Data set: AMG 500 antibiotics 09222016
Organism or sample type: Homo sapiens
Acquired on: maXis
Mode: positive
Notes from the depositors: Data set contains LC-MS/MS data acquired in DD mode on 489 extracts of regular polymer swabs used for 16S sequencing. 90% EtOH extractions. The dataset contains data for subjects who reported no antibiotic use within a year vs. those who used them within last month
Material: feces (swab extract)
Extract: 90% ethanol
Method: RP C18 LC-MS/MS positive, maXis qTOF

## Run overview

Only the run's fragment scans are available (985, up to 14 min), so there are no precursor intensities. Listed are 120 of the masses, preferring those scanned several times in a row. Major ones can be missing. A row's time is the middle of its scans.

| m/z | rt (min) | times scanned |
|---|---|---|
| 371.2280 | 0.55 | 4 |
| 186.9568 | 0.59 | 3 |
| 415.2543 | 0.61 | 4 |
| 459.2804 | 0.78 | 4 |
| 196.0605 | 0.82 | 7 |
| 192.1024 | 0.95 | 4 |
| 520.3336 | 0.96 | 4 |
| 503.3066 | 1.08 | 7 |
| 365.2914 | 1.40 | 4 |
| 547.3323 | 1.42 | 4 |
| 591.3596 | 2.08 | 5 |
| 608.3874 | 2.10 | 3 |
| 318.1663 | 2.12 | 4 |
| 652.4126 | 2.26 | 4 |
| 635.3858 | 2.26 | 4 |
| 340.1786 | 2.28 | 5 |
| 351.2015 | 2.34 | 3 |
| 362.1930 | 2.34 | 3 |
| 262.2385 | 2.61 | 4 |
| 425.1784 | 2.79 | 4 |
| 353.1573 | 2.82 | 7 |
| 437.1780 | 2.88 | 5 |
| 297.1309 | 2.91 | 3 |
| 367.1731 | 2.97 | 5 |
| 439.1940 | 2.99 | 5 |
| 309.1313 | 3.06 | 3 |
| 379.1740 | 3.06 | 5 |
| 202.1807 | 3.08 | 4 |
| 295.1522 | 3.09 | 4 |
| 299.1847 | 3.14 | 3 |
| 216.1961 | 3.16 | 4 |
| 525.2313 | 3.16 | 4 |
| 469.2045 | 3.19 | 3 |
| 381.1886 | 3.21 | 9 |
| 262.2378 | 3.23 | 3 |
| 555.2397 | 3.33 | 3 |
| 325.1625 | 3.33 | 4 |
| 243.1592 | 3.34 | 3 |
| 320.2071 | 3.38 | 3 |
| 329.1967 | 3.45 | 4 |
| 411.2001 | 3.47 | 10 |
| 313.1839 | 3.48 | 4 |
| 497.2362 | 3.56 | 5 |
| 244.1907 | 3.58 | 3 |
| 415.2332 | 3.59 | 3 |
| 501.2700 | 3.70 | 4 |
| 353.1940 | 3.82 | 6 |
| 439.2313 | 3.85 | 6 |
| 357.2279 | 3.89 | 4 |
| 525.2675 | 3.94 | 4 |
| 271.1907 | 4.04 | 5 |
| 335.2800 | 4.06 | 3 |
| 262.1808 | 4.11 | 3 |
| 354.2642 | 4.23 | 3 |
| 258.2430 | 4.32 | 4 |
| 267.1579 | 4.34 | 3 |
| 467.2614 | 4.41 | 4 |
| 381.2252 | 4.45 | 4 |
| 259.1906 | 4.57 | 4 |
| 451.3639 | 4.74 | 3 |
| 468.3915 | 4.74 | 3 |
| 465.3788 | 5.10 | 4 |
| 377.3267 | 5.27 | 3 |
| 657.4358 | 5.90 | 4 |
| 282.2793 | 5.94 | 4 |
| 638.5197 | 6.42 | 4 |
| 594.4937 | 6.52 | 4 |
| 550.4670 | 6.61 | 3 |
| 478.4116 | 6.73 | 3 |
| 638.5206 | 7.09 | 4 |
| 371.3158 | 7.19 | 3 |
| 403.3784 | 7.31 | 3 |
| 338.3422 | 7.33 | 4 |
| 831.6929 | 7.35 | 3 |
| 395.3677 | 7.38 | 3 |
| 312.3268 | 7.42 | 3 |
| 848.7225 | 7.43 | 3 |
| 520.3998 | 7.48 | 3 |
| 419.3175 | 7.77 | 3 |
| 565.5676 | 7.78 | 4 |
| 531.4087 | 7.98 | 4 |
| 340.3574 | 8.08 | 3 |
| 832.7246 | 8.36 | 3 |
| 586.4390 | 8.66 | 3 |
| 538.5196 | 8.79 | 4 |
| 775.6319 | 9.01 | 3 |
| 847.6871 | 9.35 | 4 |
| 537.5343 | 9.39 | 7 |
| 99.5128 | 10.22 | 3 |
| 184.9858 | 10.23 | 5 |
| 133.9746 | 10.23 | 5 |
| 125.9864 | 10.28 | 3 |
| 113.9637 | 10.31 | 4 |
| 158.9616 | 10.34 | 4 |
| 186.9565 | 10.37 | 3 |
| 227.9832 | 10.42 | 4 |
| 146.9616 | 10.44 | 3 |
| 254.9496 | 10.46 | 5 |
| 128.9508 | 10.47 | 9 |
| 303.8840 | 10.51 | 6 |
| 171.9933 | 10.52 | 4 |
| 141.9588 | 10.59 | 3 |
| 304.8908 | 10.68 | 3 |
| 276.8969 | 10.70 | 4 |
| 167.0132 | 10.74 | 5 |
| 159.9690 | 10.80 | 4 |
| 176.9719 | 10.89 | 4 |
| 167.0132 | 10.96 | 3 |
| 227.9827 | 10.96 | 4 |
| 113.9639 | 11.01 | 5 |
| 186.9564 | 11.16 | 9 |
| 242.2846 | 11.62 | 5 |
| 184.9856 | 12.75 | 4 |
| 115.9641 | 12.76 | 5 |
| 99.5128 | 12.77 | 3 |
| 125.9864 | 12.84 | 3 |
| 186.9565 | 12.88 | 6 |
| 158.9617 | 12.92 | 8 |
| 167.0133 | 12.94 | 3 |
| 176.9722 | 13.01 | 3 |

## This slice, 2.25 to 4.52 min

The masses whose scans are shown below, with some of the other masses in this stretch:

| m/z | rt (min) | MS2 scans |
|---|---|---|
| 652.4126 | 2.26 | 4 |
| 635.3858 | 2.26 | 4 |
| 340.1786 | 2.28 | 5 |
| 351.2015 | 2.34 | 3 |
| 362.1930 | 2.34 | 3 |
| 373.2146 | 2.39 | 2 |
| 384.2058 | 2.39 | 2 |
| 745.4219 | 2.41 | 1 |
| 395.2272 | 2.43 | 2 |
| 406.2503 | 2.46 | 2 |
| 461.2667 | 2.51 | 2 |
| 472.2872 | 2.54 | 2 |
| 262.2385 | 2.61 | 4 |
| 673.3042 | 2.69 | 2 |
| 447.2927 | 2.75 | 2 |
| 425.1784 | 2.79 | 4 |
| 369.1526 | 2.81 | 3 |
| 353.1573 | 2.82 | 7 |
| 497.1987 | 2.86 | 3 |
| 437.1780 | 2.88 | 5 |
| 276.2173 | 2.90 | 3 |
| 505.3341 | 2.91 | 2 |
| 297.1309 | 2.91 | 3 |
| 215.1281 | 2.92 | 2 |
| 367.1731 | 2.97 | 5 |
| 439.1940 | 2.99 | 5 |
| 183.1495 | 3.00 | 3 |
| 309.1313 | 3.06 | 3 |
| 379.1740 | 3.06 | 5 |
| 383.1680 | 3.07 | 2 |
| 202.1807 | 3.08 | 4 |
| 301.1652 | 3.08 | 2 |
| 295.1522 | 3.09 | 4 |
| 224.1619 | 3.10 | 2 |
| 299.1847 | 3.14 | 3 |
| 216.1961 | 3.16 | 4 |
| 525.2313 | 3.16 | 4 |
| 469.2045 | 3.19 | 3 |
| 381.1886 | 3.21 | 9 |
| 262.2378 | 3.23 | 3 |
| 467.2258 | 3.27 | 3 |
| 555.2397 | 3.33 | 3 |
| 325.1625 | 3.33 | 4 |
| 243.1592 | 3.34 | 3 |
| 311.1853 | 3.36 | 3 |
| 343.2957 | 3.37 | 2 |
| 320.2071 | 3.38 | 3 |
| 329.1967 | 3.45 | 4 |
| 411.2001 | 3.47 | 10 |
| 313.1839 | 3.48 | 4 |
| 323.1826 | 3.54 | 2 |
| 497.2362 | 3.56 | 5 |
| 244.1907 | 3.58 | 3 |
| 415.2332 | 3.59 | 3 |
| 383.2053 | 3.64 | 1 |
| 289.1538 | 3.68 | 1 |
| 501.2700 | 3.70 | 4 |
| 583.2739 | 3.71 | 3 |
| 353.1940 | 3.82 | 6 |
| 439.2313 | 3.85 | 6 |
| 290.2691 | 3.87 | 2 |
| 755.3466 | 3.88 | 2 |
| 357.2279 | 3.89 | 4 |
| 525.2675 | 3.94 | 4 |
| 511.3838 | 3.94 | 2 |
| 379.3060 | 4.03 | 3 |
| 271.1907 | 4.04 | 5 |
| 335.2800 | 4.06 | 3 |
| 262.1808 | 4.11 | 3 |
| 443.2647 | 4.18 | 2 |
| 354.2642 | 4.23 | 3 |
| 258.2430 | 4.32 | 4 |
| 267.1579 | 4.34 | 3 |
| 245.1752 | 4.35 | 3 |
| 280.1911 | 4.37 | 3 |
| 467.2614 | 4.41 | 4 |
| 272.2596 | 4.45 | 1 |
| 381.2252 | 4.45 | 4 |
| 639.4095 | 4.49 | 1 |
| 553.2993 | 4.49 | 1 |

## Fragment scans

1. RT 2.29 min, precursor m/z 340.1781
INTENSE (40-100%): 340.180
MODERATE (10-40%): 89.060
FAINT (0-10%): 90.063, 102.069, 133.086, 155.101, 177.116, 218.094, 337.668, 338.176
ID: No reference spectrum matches. No confident formula. By mass alone: 133.086 C6H13O3+, 89.060 C4H9O2+.

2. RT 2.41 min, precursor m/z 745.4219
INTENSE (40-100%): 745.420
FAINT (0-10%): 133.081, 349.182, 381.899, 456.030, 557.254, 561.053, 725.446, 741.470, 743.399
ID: Tentative composition C32H66NaO17+. A better scan would help confirm this.

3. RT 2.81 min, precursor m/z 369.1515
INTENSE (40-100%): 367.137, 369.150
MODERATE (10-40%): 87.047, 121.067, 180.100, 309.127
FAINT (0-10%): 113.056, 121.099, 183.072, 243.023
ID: Tentative composition C16H26NaO8+. A better scan would help confirm this.

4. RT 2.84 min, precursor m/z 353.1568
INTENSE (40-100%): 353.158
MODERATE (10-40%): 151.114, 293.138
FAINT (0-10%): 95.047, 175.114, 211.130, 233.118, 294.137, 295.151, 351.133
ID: Tentative composition C16H26NaO7+. Estimated probability 0.83.
Peak assignments: 95.047: C4H8NaO+; 211.130: C10H20NaO3+; 233.118: C14H17O3+; 295.151: C14H24NaO5+ (loss of C2H2O2); 353.158: precursor

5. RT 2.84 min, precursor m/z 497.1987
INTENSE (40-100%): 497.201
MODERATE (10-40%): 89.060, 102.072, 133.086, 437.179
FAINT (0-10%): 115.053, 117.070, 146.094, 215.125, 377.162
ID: Tentative composition C22H34NaO11+. Estimated probability 0.59.
Peak assignments: 89.060: C4H9O2+; 115.053: C9H7+; 117.070: C9H9+; 133.086: C6H13O3+; 215.125: C9H20NaO4+; 377.162: C20H25O7+; 437.179: C20H30NaO9+ (loss of C2H4O2); 497.201: precursor

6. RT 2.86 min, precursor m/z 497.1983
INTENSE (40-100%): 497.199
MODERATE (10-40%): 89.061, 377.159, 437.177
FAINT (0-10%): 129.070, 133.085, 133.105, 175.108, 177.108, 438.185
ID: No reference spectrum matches. No confident formula. Precursor loses C2H4O2 to 437.177. By mass alone: 129.070 C10H9+.

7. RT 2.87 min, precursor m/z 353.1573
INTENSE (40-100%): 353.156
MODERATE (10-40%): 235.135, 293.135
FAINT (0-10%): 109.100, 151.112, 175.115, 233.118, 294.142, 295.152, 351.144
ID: Tentative composition C16H26NaO7+. A better scan would help confirm this. Estimated probability 0.87.
Peak assignments: 151.112: C10H15O+; 233.118: C14H17O3+; 293.135: C14H22NaO5+ (loss of C2H4O2); 353.156: precursor

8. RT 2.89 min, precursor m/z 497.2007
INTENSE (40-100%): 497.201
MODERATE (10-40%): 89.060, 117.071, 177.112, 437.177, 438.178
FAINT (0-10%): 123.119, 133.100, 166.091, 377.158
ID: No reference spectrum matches. No confident formula. Precursor loses C2H4O2 to 437.177. By mass alone: 133.100 C10H13+, 117.071 C9H9+, 89.060 C4H9O2+.

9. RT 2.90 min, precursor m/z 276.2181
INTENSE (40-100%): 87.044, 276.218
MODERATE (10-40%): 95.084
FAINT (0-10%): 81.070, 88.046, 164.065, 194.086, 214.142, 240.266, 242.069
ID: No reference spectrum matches. Ranked ion formulas (unconfirmed): C14H30NO4+, score 0.20. By mass alone: 87.044 C4H7O2+.

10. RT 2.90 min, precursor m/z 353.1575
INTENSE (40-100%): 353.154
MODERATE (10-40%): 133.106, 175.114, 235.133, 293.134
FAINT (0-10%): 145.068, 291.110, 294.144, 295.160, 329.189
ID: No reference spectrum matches. No confident formula.

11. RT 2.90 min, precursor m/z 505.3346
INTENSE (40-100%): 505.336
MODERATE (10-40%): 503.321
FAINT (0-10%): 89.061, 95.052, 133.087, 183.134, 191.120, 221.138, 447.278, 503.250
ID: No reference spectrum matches. No confident formula.

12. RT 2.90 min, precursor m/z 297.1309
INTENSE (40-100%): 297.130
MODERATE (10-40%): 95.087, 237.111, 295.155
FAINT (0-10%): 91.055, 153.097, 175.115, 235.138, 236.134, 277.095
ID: Tentative composition C13H22NaO6+.

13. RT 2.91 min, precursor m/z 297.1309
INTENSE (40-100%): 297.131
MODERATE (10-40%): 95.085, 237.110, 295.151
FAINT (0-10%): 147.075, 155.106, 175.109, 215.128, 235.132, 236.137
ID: Ion C13H22NaO6+, likely [M+Na]+ of C13H22O6; structure open. Estimated probability 0.94.
Ranked candidates for C13H22O6 [M+Na]+: 0.24 2,2-bis(acetyloxymethyl)pentyl acetate, CCCC(COC(C)=O)(COC(C)=O)COC(C)=O; 0.04 CCCCC(OC(C)=O)C(COC(C)=O)OC(C)=O (in silico); 0.04 4,7-diacetyloxyheptyl acetate, CC(=O)OCCCC(CCCOC(C)=O)OC(C)=O; 0.03 (3,5-diacetyloxy-2,4-dimethylpentyl) acetate, CC(=O)OCC(C)C(OC(C)=O)C(C)COC(C)=O; 0.65 something else
Peak assignments: 95.085: C7H11+; 155.106: C9H15O2+; 175.109: C10H16NaO+; 215.128: C11H19O4+ (loss of C2H3NaO2); 235.132: C12H20NaO3+ (loss of CH2O3); 237.110: C11H18NaO4+ (loss of C2H4O2); 297.131: precursor

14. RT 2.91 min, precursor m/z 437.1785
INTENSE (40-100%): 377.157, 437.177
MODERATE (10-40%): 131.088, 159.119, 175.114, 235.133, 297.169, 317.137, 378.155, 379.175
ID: Tentative composition C20H30NaO9+. Estimated probability 0.83.
Peak assignments: 235.133: C14H19O3+; 297.169: C16H25O5+; 377.157: C18H26NaO7+ (loss of C2H4O2); 437.177: precursor

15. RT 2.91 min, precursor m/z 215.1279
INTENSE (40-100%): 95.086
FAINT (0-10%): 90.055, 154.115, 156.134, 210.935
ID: Ion C11H19O4+, likely [M+H]+ of C11H18O4; structure open. A better scan would help confirm this. Estimated probability 0.82.
Ranked candidates for C11H18O4 [M+H]+: 0.09 [2-(acetyloxymethyl)cyclopentyl]methyl acetate, CC(=O)OCC1CCCC1COC(C)=O; 0.05 [1-(acetyloxymethyl)cyclopentyl]methyl acetate, CC(=O)OCC1(COC(C)=O)CCCC1; 0.03 [(1R,2R)-2-acetyloxycycloheptyl] acetate, CC(=O)OC1CCCCCC1OC(C)=O; 0.83 something else
Peak assignments: 95.086: C7H11+

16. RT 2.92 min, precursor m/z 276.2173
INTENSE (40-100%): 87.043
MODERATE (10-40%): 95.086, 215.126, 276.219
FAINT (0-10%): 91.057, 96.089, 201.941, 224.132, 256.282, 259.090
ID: Tentative composition C14H30NO4+. A better scan would help confirm this. Estimated probability 0.69.
Peak assignments: 87.043: C4H7O2+; 95.086: C7H11+; 276.219: precursor

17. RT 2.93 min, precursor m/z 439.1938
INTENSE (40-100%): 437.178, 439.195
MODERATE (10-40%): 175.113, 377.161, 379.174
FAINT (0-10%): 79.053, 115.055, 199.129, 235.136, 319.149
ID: The ion is C20H32NaO9+. A better scan would help confirm this.

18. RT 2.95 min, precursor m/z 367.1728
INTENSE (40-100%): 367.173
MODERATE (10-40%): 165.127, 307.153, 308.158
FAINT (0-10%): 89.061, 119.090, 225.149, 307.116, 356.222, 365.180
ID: Tentative composition C17H28NaO7+. Estimated probability 0.81.
Peak assignments: 165.127: C11H17O+; 225.149: C13H21O3+; 307.116: C14H20NaO6+ (loss of C3H8O); 367.173: precursor

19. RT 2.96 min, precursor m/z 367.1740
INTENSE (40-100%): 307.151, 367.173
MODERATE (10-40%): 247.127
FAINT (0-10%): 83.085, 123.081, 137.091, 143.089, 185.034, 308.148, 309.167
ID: Tentative composition C17H28NaO7+. A better scan would help confirm this. Estimated probability 0.78.
Peak assignments: 83.085: C6H11+; 123.081: C8H11O+; 307.151: C15H24NaO5+ (loss of C2H4O2); 309.167: C15H26NaO5+ (loss of C2H2O2); 367.173: precursor

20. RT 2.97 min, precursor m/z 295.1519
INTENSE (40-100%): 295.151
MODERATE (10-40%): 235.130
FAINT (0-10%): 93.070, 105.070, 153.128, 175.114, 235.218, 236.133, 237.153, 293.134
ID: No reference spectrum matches. No confident formula. Precursor loses C2H4O2 to 235.130. By mass alone: 153.128 C10H17O+, 105.070 C8H9+, 93.070 C7H9+.

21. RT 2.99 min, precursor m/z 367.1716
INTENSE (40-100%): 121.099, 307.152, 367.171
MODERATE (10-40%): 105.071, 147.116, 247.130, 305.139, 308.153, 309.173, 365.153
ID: Tentative composition C17H28NaO7+. A better scan would help confirm this.

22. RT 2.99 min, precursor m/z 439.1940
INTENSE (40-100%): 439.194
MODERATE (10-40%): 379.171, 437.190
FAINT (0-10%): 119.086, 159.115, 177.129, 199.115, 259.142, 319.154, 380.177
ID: Tentative composition C20H32NaO9+.

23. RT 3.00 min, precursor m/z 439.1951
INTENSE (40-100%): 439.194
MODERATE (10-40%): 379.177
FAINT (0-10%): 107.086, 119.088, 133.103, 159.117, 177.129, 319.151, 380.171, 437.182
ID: The ion is C20H32NaO9+. A better scan would help confirm this.

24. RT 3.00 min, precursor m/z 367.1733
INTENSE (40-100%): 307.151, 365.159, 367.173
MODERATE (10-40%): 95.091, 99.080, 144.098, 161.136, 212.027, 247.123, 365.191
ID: Tentative composition C17H28NaO7+. A better scan would help confirm this.

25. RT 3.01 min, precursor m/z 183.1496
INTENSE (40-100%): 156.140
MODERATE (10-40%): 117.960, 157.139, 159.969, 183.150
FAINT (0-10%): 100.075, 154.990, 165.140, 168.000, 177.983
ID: The ion is C10H19N2O+. A better scan would help confirm this.

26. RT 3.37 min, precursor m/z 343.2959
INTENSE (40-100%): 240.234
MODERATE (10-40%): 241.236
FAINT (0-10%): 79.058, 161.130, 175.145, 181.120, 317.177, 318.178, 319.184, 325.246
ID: The ion is C19H39N2O3+. A better scan would help confirm this.

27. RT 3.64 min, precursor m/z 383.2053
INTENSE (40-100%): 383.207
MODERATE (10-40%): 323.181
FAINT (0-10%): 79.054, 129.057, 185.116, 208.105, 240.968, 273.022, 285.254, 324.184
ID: Tentative composition C20H31O7+. This spectrum alone may not be enough to confirm it.

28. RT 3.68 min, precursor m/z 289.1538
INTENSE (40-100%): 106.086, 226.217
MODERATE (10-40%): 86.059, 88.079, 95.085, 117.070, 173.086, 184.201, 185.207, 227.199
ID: Tentative composition C12H27NaO4P+. This ion alone may not settle the call. Some main peaks are unassigned, so the spectrum may be mixed.

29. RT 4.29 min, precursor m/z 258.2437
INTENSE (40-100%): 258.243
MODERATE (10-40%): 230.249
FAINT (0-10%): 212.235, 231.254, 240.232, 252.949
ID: Tentative composition C15H32NO2+. A better scan would help confirm this. Estimated probability 0.71.
Peak assignments: 230.249: C14H32NO+ (loss of CO); 240.232: C15H30NO+ (loss of H2O); 258.243: precursor

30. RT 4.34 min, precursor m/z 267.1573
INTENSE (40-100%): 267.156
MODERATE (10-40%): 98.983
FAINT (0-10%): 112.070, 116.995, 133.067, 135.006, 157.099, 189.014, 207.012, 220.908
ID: Ion C13H24NaO4+, likely [M+Na]+ of C13H24O4; structure open. A better scan would help confirm this. Estimated probability 0.80.
Ranked candidates for C13H24O4 [M+Na]+: 0.25 Brassylic acid, O=C(O)CCCCCCCCCCCC(=O)O; 0.04 12-methoxy-12-oxododecanoic acid, COC(=O)CCCCCCCCCCC(=O)O; 0.71 something else

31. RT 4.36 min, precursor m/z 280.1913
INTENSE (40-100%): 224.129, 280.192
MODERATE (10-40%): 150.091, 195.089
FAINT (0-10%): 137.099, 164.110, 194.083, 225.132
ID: Ion C16H26NO3+, likely [M+H]+ of C16H25NO3; structure open. A better scan would help confirm this. Estimated probability 0.77.
Ranked candidates for C16H25NO3 [M+H]+: 0.13 Axomadol, COc1cccc(C2(O)CC(O)CCC2CN(C)C)c1; 0.87 something else
Peak assignments: 150.091: C9H12NO+; 195.089: C10H13NO3+•; 224.129: C12H18NO3+ (loss of C4H8); 280.192: precursor

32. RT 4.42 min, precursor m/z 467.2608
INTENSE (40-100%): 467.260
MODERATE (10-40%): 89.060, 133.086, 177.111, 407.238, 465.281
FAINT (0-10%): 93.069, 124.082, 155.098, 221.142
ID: Tentative composition C23H40NaO8+. A better scan would help confirm this. Estimated probability 0.82.
Peak assignments: 89.060: C4H9O2+; 93.069: C7H9+; 133.086: C6H13O3+; 177.111: C8H17O4+; 407.238: C21H36NaO6+ (loss of C2H4O2); 467.260: precursor

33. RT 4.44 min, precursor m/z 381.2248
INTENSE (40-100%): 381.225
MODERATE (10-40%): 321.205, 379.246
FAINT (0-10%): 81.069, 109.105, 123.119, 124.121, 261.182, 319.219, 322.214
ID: Tentative composition C19H34NaO6+. A better scan would help confirm this. Estimated probability 0.81.
Peak assignments: 81.069: C6H9+; 261.182: C15H26NaO2+; 322.214: C19H30O4+•; 381.225: precursor

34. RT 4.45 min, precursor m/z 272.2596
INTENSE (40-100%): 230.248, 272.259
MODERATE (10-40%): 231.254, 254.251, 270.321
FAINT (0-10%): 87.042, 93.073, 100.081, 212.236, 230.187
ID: The ion is C16H34NO2+. A better scan would help confirm this. Estimated probability 0.95.
Peak assignments: 212.236: C14H30N+ (loss of C2H4O2); 230.248: C14H32NO+ (loss of C2H2O); 272.259: precursor

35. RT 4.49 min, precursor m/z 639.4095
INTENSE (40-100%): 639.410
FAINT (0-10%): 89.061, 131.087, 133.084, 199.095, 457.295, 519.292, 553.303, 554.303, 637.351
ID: Tentative composition C33H60NaO10+. A better scan would help confirm this.

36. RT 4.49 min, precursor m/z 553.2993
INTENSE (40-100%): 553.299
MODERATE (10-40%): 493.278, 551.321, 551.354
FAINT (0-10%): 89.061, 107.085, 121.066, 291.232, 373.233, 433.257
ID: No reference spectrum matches. No confident formula. Precursor loses C2H4O2 to 493.278, C6H12O6 to 373.233. By mass alone: 107.085 C8H11+.

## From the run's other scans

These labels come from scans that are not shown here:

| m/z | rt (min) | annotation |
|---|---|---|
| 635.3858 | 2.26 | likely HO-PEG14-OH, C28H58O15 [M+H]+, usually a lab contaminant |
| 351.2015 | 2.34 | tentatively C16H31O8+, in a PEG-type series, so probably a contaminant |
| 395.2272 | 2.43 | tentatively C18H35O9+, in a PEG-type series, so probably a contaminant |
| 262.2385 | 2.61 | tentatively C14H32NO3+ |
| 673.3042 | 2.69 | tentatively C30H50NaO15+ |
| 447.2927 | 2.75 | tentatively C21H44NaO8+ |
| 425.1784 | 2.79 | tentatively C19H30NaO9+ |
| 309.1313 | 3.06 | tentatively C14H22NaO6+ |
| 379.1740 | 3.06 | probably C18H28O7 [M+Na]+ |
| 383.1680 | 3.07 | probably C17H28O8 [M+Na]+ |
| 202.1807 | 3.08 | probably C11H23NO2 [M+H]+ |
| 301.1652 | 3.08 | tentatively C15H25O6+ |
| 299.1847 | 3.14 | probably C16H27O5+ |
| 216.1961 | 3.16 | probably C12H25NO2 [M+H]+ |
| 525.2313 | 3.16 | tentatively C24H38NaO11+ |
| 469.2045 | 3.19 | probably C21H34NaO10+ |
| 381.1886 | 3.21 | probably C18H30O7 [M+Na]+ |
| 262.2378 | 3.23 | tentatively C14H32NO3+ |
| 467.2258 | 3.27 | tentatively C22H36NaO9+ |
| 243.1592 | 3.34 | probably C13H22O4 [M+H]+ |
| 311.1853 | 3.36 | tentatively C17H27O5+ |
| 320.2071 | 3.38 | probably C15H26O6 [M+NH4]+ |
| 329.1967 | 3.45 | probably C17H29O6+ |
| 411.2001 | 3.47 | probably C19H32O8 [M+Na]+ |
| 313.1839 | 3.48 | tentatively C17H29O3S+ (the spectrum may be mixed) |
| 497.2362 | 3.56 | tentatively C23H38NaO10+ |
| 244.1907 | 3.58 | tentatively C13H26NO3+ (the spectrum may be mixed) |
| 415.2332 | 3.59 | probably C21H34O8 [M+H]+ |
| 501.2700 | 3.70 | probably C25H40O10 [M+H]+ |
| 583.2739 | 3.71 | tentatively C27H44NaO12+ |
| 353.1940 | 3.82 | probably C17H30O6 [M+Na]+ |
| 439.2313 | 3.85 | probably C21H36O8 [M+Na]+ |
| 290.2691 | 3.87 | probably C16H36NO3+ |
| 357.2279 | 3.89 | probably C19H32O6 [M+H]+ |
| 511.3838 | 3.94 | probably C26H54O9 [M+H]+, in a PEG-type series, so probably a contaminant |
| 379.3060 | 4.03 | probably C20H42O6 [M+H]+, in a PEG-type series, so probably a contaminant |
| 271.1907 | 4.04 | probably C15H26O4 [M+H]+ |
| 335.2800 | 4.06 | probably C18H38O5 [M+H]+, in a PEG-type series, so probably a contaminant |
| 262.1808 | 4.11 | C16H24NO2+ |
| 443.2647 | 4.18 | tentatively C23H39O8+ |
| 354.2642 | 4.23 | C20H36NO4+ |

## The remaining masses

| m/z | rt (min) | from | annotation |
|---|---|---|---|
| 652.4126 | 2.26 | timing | probably [M+NH4]+ of the molecule that gives 635.3858 (likely HO-PEG14-OH), usually a lab contaminant |
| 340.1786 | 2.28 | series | likely an ethoxylated polymer, in a series 44.026 Da apart in neutral mass |
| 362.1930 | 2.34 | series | likely an ethoxylated polymer, in a series 44.026 Da apart in neutral mass |
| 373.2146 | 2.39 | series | likely an ethoxylated polymer, in a series 44.026 Da apart in neutral mass |
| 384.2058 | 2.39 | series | likely an ethoxylated polymer, in a series 44.026 Da apart in neutral mass |
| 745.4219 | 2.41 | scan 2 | tentatively C32H66NaO17+ |
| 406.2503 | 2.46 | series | likely an ethoxylated polymer, in a series 44.026 Da apart in neutral mass |
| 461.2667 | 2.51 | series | likely an ethoxylated polymer, in a series 44.026 Da apart in neutral mass |
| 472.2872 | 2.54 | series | likely an ethoxylated polymer, in a series 44.026 Da apart in neutral mass |
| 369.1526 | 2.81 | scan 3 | tentatively C16H26NaO8+ |
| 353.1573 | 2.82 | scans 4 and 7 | tentatively C16H26NaO7+ |
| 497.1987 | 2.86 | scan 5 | tentatively C22H34NaO11+ |
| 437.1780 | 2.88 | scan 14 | tentatively C20H30NaO9+ |
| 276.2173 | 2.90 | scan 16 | tentatively C14H30NO4+ |
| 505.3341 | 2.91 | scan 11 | unassigned |
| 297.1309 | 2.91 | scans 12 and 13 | probably C13H22O6 [M+Na]+ |
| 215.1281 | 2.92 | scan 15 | probably C11H18O4 [M+H]+ |
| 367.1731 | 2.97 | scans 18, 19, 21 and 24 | tentatively C17H28NaO7+ |
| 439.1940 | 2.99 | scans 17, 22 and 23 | probably C20H32NaO9+ |
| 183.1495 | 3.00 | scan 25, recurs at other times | probably C10H19N2O+ (perhaps background, or a peak's tail) |
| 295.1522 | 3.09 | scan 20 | unassigned |
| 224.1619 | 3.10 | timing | probably [M+Na]+ of the molecule that gives 202.1807 (C11H23NO2) |
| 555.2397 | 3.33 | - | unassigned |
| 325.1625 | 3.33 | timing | probably [M+Na]+ of the molecule that gives 320.2071 (C15H26O6) |
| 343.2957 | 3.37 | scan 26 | probably C19H39N2O3+ |
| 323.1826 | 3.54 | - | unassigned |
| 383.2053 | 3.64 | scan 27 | tentatively C20H31O7+ |
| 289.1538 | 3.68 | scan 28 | tentatively C12H27NaO4P+ (the spectrum may be mixed) |
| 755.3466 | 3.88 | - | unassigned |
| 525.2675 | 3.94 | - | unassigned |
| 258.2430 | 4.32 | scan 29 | tentatively C15H32NO2+ |
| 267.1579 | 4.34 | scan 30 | probably C13H24O4 [M+Na]+ |
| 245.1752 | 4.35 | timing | probably [M+H]+ of the molecule that gives 267.1579 (C13H24O4) |
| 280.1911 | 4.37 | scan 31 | probably C16H25NO3 [M+H]+ |
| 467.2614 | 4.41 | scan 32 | tentatively C23H40NaO8+ |
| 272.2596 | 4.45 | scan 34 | probably C16H34NO2+ |
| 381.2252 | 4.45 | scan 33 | tentatively C19H34NaO6+ |
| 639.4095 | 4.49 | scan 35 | tentatively C33H60NaO10+ |
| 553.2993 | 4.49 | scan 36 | unassigned |

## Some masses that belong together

- At 2.26 min, 2 masses probably come from one molecule, likely HO-PEG14-OH (C28H58O15), usually a lab contaminant: 635.3858 [M+H]+ and 652.4126 [M+NH4]+.
- At 3.08 min, 2 masses probably come from one molecule, C11H23NO2: 202.1807 [M+H]+ and 224.1619 [M+Na]+.
- At 3.38 min, 2 masses probably come from one molecule, C15H26O6: 320.2071 [M+NH4]+ and 325.1625 [M+Na]+.
- At 4.34 min, 2 masses probably come from one molecule, C13H24O4: 267.1579 [M+Na]+ and 245.1752 [M+H]+.